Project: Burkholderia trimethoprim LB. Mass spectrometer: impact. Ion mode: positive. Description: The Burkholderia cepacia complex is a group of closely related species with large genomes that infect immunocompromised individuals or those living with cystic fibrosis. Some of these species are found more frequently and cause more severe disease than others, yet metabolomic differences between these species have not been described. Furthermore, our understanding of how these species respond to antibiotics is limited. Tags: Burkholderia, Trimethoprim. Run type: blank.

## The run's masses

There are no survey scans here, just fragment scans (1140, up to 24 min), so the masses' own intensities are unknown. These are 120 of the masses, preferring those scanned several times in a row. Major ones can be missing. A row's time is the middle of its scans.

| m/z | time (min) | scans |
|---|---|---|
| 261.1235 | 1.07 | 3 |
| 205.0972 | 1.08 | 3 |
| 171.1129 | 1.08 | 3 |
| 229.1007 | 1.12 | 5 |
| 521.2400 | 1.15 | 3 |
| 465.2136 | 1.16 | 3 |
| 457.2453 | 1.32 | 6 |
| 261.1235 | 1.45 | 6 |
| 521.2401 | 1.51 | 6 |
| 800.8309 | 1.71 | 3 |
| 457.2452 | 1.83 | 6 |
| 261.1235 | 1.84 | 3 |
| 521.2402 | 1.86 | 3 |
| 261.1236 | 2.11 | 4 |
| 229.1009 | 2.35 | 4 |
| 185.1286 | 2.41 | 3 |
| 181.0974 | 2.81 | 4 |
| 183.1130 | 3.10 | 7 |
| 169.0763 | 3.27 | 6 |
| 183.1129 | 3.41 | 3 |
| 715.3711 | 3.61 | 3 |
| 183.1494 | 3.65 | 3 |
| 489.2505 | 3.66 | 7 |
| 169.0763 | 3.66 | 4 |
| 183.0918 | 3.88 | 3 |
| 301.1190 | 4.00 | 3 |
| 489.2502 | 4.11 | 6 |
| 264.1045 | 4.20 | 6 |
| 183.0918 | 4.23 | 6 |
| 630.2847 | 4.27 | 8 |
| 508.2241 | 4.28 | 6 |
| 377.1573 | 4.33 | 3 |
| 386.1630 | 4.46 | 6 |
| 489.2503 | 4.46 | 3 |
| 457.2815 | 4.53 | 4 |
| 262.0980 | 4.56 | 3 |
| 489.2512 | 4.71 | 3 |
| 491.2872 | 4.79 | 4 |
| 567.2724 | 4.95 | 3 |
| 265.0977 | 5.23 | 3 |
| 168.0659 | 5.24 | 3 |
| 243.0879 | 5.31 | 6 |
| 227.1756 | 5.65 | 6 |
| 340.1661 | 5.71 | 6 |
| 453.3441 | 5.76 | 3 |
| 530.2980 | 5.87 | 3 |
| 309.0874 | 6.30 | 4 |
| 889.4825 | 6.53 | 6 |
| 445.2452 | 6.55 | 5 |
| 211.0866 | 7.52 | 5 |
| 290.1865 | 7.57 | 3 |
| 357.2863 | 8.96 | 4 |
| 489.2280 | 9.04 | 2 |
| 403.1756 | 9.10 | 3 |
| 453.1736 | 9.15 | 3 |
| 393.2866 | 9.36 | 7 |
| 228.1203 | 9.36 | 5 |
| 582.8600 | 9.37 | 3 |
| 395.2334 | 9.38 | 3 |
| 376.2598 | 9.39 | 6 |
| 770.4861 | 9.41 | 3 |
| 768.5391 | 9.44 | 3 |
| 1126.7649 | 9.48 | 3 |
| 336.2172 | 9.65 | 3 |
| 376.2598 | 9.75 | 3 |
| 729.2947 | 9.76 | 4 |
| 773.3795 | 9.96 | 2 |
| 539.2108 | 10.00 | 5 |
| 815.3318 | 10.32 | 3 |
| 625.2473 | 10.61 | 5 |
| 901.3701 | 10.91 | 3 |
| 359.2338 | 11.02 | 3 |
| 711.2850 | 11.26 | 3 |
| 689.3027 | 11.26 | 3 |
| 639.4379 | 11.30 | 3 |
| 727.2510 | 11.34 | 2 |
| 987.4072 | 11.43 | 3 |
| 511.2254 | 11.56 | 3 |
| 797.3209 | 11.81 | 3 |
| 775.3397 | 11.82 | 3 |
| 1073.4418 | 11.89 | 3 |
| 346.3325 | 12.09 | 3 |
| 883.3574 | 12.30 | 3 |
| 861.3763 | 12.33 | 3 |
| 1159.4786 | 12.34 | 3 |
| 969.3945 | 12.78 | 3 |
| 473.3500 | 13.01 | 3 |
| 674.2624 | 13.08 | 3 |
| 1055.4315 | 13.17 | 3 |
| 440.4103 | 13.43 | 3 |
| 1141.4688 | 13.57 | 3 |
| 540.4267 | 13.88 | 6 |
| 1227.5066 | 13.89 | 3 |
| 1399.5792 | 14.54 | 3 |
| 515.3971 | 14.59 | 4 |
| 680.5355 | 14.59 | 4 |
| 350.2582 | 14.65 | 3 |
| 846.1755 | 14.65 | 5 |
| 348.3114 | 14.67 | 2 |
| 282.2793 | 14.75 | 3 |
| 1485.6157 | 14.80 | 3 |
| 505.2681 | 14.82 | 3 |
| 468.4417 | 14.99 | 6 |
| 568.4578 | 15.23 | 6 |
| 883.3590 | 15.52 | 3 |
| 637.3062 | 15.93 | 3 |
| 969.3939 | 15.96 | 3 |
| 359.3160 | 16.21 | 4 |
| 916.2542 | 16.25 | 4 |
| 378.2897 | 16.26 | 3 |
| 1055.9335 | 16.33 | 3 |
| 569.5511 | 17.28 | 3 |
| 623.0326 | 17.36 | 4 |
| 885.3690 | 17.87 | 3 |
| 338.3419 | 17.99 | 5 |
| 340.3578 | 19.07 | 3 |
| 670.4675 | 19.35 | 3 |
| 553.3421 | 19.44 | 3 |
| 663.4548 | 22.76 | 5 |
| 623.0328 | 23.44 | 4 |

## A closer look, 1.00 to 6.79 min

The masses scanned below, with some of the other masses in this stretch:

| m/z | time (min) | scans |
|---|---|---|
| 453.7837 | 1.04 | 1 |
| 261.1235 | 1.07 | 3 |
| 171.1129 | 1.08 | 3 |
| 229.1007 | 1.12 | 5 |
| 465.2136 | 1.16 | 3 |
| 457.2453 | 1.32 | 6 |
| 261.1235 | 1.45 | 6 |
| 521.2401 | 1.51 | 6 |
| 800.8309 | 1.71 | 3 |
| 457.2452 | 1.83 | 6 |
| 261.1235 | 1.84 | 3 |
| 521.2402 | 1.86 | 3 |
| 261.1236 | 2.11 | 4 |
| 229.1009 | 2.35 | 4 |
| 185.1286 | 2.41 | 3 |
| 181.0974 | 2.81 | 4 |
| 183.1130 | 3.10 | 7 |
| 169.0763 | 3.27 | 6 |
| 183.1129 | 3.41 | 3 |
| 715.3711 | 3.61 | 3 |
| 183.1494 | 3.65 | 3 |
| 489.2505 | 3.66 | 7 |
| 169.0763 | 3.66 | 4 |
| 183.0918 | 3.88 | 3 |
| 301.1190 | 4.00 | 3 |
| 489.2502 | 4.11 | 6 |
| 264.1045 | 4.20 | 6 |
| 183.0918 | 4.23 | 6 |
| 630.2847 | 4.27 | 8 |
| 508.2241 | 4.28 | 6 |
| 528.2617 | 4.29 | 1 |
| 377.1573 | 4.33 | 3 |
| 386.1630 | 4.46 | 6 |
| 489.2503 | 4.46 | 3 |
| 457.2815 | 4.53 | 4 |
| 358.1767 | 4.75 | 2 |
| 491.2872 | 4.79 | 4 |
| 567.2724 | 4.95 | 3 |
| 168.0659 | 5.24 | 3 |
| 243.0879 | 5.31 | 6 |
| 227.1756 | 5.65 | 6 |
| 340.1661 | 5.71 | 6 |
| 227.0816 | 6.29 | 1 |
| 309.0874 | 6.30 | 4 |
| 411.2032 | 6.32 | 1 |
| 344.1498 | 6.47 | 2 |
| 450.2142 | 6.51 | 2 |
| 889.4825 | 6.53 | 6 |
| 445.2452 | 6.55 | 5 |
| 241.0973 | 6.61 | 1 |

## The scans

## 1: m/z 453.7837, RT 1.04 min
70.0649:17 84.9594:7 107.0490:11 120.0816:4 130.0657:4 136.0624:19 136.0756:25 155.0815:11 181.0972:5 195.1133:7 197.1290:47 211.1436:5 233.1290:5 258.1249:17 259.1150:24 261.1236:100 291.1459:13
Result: By mass alone: 155.0815 C7H11N2O2+, 136.0756 C8H10NO+, 107.0490 C7H7O+, 70.0649 C4H8N+. Possible markers: 136.0756 (tyrosine immonium), 70.0649 (proline immonium).

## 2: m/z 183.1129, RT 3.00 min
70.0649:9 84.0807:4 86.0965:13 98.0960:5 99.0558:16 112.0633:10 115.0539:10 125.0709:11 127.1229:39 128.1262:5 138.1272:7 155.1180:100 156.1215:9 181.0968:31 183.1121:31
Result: Ion formula C9H15N2O2+; adduct and structure open. (p = 0.99).
Assigned peaks: 183.1121: precursor | 155.1180: C8H15N2O+ | 127.1229: C7H15N2+ | 125.0709: C6H9N2O+ | 99.0558: C4H7N2O+ | 98.0960: C6H12N+ | 86.0965: C5H12N+ | 84.0807: C5H10N+ | 70.0649: C4H8N+

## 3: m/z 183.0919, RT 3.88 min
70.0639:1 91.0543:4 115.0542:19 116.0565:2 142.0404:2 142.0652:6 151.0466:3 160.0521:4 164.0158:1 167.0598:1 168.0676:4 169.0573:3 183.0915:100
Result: Ion formula C12H11N2+; adduct and structure open. (p = 1.00). Likely class: Harmala alkaloids.
Assigned peaks: 183.0915: precursor | 168.0676: C11H8N2+• | 167.0598: C11H7N2+ | 142.0652: C10H8N+ | 115.0542: C9H7+ | 91.0543: C7H7+

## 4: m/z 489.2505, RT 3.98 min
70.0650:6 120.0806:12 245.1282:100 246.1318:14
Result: Ion formula C28H33N4O4+; adduct and structure open. (p = 1.00).
Assigned peaks: 245.1282: C14H17N2O2+ | 120.0806: C8H10N+ | 70.0650: C4H8N+

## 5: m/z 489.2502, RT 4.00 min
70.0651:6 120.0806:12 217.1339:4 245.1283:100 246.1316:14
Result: Ion formula C28H33N4O4+; adduct and structure open. (p = 1.00).
Assigned peaks: 245.1283: C14H17N2O2+ | 217.1339: C13H17N2O+ | 120.0806: C8H10N+ | 70.0651: C4H8N+

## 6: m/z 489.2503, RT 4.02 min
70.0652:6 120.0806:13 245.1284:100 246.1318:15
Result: Ion formula C28H33N4O4+; adduct and structure open. (p = 1.00).
Assigned peaks: 245.1284: C14H17N2O2+ | 120.0806: C8H10N+ | 70.0652: C4H8N+

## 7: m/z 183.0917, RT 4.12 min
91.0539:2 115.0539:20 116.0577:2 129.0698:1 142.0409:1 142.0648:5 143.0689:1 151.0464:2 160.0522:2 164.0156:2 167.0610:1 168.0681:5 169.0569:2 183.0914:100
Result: Harman, Cc1nccc2c1[nH]c1ccccc12; C12H10N2, [M+H]+. No standard was run. (p = 0.90).
Structure candidates for C12H10N2 [M+H]+, most likely first: 90% Harman, Cc1nccc2c1[nH]c1ccccc12 | 10% not listed
Assigned peaks: 183.0914: precursor | 168.0681: C11H8N2+• | 167.0610: C11H7N2+ | 142.0648: C10H8N+ | 129.0698: C10H9+ | 115.0539: C9H7+ | 91.0539: C7H7+

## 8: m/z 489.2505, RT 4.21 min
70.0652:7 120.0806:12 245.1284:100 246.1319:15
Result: Ion formula C28H33N4O4+; adduct and structure open. (p = 1.00).
Assigned peaks: 245.1284: C14H17N2O2+ | 120.0806: C8H10N+ | 70.0652: C4H8N+

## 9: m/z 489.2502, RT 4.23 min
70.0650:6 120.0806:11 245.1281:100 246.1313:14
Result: Ion formula C28H33N4O4+; adduct and structure open. (p = 1.00).
Assigned peaks: 245.1281: C14H17N2O2+ | 120.0806: C8H10N+ | 70.0650: C4H8N+

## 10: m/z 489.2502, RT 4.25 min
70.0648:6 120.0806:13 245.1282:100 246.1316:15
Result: Ion formula C28H33N4O4+; adduct and structure open. (p = 1.00).
Assigned peaks: 245.1282: C14H17N2O2+ | 120.0806: C8H10N+ | 70.0648: C4H8N+

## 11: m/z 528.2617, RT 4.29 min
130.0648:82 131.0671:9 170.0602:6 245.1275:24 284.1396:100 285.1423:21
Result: Ion formula C30H34N5O4+; adduct and structure open. (p = 0.96).
Assigned peaks: 284.1396: C16H18N3O2+ | 245.1275: C14H17N2O2+ | 170.0602: C11H8NO+ | 130.0648: C9H8N+

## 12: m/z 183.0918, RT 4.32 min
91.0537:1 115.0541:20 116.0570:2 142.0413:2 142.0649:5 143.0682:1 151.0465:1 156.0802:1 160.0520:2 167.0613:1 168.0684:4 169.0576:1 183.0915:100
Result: Harman, Cc1nccc2c1[nH]c1ccccc12; C12H10N2, [M+H]+. No standard was run. (p = 0.91).
Structure candidates for C12H10N2 [M+H]+, most likely first: 91% Harman, Cc1nccc2c1[nH]c1ccccc12 | 9% not listed
Assigned peaks: 183.0915: precursor | 168.0684: C11H8N2+• | 156.0802: C11H10N+ | 142.0649: C10H8N+ | 115.0541: C9H7+ | 91.0537: C7H7+

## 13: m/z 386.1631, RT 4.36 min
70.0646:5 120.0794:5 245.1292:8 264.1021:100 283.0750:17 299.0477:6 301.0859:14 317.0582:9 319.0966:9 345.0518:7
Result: Best formula C21H24ClN3O2 as [M+H]+; not identified further.
Assigned peaks: 301.0859: C17H16ClNO2+• | 283.0750: C17H14ClNO+• | 264.1021: C17H14NO2+ | 70.0646: C4H8N+

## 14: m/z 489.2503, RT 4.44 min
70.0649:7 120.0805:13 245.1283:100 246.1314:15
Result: Ion formula C28H33N4O4+; adduct and structure open. (p = 1.00).
Assigned peaks: 245.1283: C14H17N2O2+ | 120.0805: C8H10N+ | 70.0649: C4H8N+

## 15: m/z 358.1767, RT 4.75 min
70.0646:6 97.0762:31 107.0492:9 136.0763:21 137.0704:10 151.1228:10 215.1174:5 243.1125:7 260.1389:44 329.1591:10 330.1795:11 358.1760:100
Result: Likely formula C19H23N3O4 ([M+H]+, ion C19H24N3O4+). (p = 0.96).
Assigned peaks: 358.1760: precursor | 260.1389: C14H18N3O2+ | 243.1125: C14H15N2O2+ | 215.1174: C13H15N2O+ | 151.1228: C9H15N2+ | 137.0704: C7H9N2O+ | 136.0763: C8H10NO+ | 107.0492: C7H7O+ | 97.0762: C5H9N2+ | 70.0646: C4H8N+

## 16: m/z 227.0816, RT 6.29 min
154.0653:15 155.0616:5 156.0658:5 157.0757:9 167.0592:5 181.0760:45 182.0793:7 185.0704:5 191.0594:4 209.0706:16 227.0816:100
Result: Likely formula C13H10N2O2 ([M+H]+, ion C13H11N2O2+). (p = 0.99).
Structure candidates for C13H10N2O2 [M+H]+, most likely first: 46% Sphecoline G, CC(=O)c1nc(O)cc2c1[nH]c1ccccc12 | 7% 4-methyl-1,10-dihydro-1,10-phenanthroline-2,9-dione, Cc1cc(=O)[nH]c2c1ccc1ccc(=O)[nH]c12 | 3% C=C(O)c1c[nH]c2c(=O)[nH]c3ccccc3c12 | 3% CC(=O)c1cc(=O)[nH]c2[nH]c3ccccc3c12 (in silico) | 41% not listed
Assigned peaks: 227.0816: precursor | 209.0706: C13H9N2O+ | 191.0594: C13H7N2+ | 185.0704: C11H9N2O+ | 181.0760: C12H9N2+ | 167.0592: C11H7N2+ | 157.0757: C10H9N2+ | 154.0653: C11H8N+

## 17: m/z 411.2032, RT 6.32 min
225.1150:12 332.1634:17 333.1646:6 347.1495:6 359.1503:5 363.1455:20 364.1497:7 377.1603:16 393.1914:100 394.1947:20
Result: Likely formula C22H26N4O4 ([M+H]+, ion C22H27N4O4+). (p = 0.70).
Assigned peaks: 393.1914: C22H25N4O3+ | 377.1603: C21H21N4O3+ | 363.1455: C20H19N4O3+ | 359.1503: C21H19N4O2+ | 347.1495: C20H19N4O2+ | 225.1150: C15H15NO+•

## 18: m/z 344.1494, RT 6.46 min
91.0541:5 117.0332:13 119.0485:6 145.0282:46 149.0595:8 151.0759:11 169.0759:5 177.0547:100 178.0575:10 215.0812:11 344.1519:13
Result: [M+H]+, C19H21NO5, COc1cc(C=CC(O)=NCCc2ccc(O)c(OC)c2)ccc1O, n-feruloyl-3-methoxytyramine [level 2].
Assigned peaks: 344.1519: precursor | 177.0547: C10H9O3+ | 151.0759: C9H11O2+ | 149.0595: C9H9O2+ | 145.0282: C9H5O2+ | 119.0485: C8H7O+ | 117.0332: C8H5O+

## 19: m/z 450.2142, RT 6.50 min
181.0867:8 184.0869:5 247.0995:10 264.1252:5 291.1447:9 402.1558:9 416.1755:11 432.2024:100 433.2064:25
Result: Neutral losses: H2O to 432.2024.

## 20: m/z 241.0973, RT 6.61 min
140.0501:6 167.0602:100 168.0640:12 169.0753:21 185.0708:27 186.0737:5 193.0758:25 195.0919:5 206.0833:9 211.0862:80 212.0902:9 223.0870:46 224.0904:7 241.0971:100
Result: Likely formula C14H12N2O2 ([M+H]+, ion C14H13N2O2+). (p = 1.00).
Structure candidates for C14H12N2O2 [M+H]+, most likely first: 19% 3-hydroxy-1-(9H-pyrido[3,4-b]indol-1-yl)propan-1-one, O=C(CCO)c1nccc2c1[nH]c1ccccc12 (in silico) | 81% not listed
Assigned peaks: 241.0971: precursor | 223.0870: C14H11N2O+ | 211.0862: C13H11N2O+ | 195.0919: C13H11N2+ | 193.0758: C13H9N2+ | 185.0708: C11H9N2O+ | 169.0753: C11H9N2+ | 167.0602: C11H7N2+ | 140.0501: C10H6N+

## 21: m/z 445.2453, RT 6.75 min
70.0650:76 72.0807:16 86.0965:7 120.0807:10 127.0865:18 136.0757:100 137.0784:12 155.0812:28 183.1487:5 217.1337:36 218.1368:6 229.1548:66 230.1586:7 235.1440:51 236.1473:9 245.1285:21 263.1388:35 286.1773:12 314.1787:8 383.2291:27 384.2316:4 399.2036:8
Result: By mass alone: 155.0812 C7H11N2O2+, 136.0757 C8H10NO+, 127.0865 C6H11N2O+, 120.0807 C8H10N+, 86.0965 C5H12N+, 72.0807 C4H10N+, 70.0650 C4H8N+. Possible markers: 136.0757 (tyrosine immonium), 70.0650 (proline immonium). Candidate ion formulas, none certain: C23H33N4O5+, score 0.14.

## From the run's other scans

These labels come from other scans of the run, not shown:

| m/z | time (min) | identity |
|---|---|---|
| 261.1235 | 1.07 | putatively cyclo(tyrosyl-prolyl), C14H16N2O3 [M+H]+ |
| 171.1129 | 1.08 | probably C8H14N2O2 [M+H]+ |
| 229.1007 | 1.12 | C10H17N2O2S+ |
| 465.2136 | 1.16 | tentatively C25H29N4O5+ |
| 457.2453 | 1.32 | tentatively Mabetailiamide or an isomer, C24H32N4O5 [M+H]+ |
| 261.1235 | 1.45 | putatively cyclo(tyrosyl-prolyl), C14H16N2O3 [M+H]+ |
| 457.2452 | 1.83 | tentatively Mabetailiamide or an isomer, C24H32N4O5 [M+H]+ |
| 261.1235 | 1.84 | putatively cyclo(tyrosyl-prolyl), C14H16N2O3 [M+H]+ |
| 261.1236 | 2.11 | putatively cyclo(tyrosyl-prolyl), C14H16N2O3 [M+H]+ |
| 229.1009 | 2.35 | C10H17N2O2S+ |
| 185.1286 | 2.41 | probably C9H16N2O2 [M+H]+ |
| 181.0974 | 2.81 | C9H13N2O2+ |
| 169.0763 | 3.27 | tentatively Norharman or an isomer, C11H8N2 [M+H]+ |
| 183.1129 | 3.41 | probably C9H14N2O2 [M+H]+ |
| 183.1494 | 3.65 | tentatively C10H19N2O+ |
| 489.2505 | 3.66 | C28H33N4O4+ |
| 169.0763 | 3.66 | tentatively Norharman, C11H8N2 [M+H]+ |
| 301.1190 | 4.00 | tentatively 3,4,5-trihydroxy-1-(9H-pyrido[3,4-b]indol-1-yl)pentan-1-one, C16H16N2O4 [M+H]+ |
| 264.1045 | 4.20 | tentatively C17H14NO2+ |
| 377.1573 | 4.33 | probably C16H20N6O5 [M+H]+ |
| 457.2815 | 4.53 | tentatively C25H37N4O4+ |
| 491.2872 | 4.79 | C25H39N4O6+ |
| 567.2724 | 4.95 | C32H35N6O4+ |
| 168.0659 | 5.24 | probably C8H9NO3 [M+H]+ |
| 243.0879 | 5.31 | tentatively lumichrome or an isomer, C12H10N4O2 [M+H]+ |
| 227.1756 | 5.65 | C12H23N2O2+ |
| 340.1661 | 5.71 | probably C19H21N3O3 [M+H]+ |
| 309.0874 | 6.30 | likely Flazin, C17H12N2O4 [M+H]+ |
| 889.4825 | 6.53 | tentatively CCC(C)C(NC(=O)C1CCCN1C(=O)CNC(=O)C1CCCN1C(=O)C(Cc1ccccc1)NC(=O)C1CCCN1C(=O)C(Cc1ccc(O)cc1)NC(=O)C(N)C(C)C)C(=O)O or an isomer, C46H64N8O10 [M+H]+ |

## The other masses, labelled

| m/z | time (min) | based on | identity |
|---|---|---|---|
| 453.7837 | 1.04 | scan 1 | unknown |
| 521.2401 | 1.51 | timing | probably [2M+H]+ of the molecule that gives 261.1235 (putatively cyclo(tyrosyl-prolyl)) |
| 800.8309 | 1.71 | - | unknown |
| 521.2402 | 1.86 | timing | probably [2M+H]+ of the molecule that gives 261.1235 (putatively cyclo(tyrosyl-prolyl)) |
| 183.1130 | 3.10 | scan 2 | C9H15N2O2+ |
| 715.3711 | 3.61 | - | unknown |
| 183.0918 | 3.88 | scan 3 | C12H11N2+ |
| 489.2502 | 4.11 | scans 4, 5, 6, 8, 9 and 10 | C28H33N4O4+ |
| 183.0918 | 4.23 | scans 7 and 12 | Harman, C12H10N2 [M+H]+ |
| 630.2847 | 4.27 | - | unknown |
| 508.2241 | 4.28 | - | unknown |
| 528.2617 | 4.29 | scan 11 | C30H34N5O4+ |
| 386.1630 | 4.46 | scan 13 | probably C21H24ClN3O2 [M+H]+ |
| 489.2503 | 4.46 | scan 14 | C28H33N4O4+ |
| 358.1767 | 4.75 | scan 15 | probably C19H23N3O4 [M+H]+ |
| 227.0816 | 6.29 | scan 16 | probably C13H10N2O2 [M+H]+ |
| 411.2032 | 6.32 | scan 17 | probably C22H26N4O4 [M+H]+ |
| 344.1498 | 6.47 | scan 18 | putatively n-feruloyl-3-methoxytyramine, C19H21NO5 [M+H]+ |
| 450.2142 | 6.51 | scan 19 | unknown |
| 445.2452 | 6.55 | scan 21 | unknown |
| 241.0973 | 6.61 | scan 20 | probably C14H12N2O2 [M+H]+ |

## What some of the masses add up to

- At 1.45 min, 2 masses probably come from one molecule, putatively cyclo(tyrosyl-prolyl) (C14H16N2O3): 261.1235 [M+H]+ and 521.2401 [2M+H]+.
- At 1.84 min, 2 masses probably come from one molecule, putatively cyclo(tyrosyl-prolyl) (C14H16N2O3): 261.1235 [M+H]+ and 521.2402 [2M+H]+.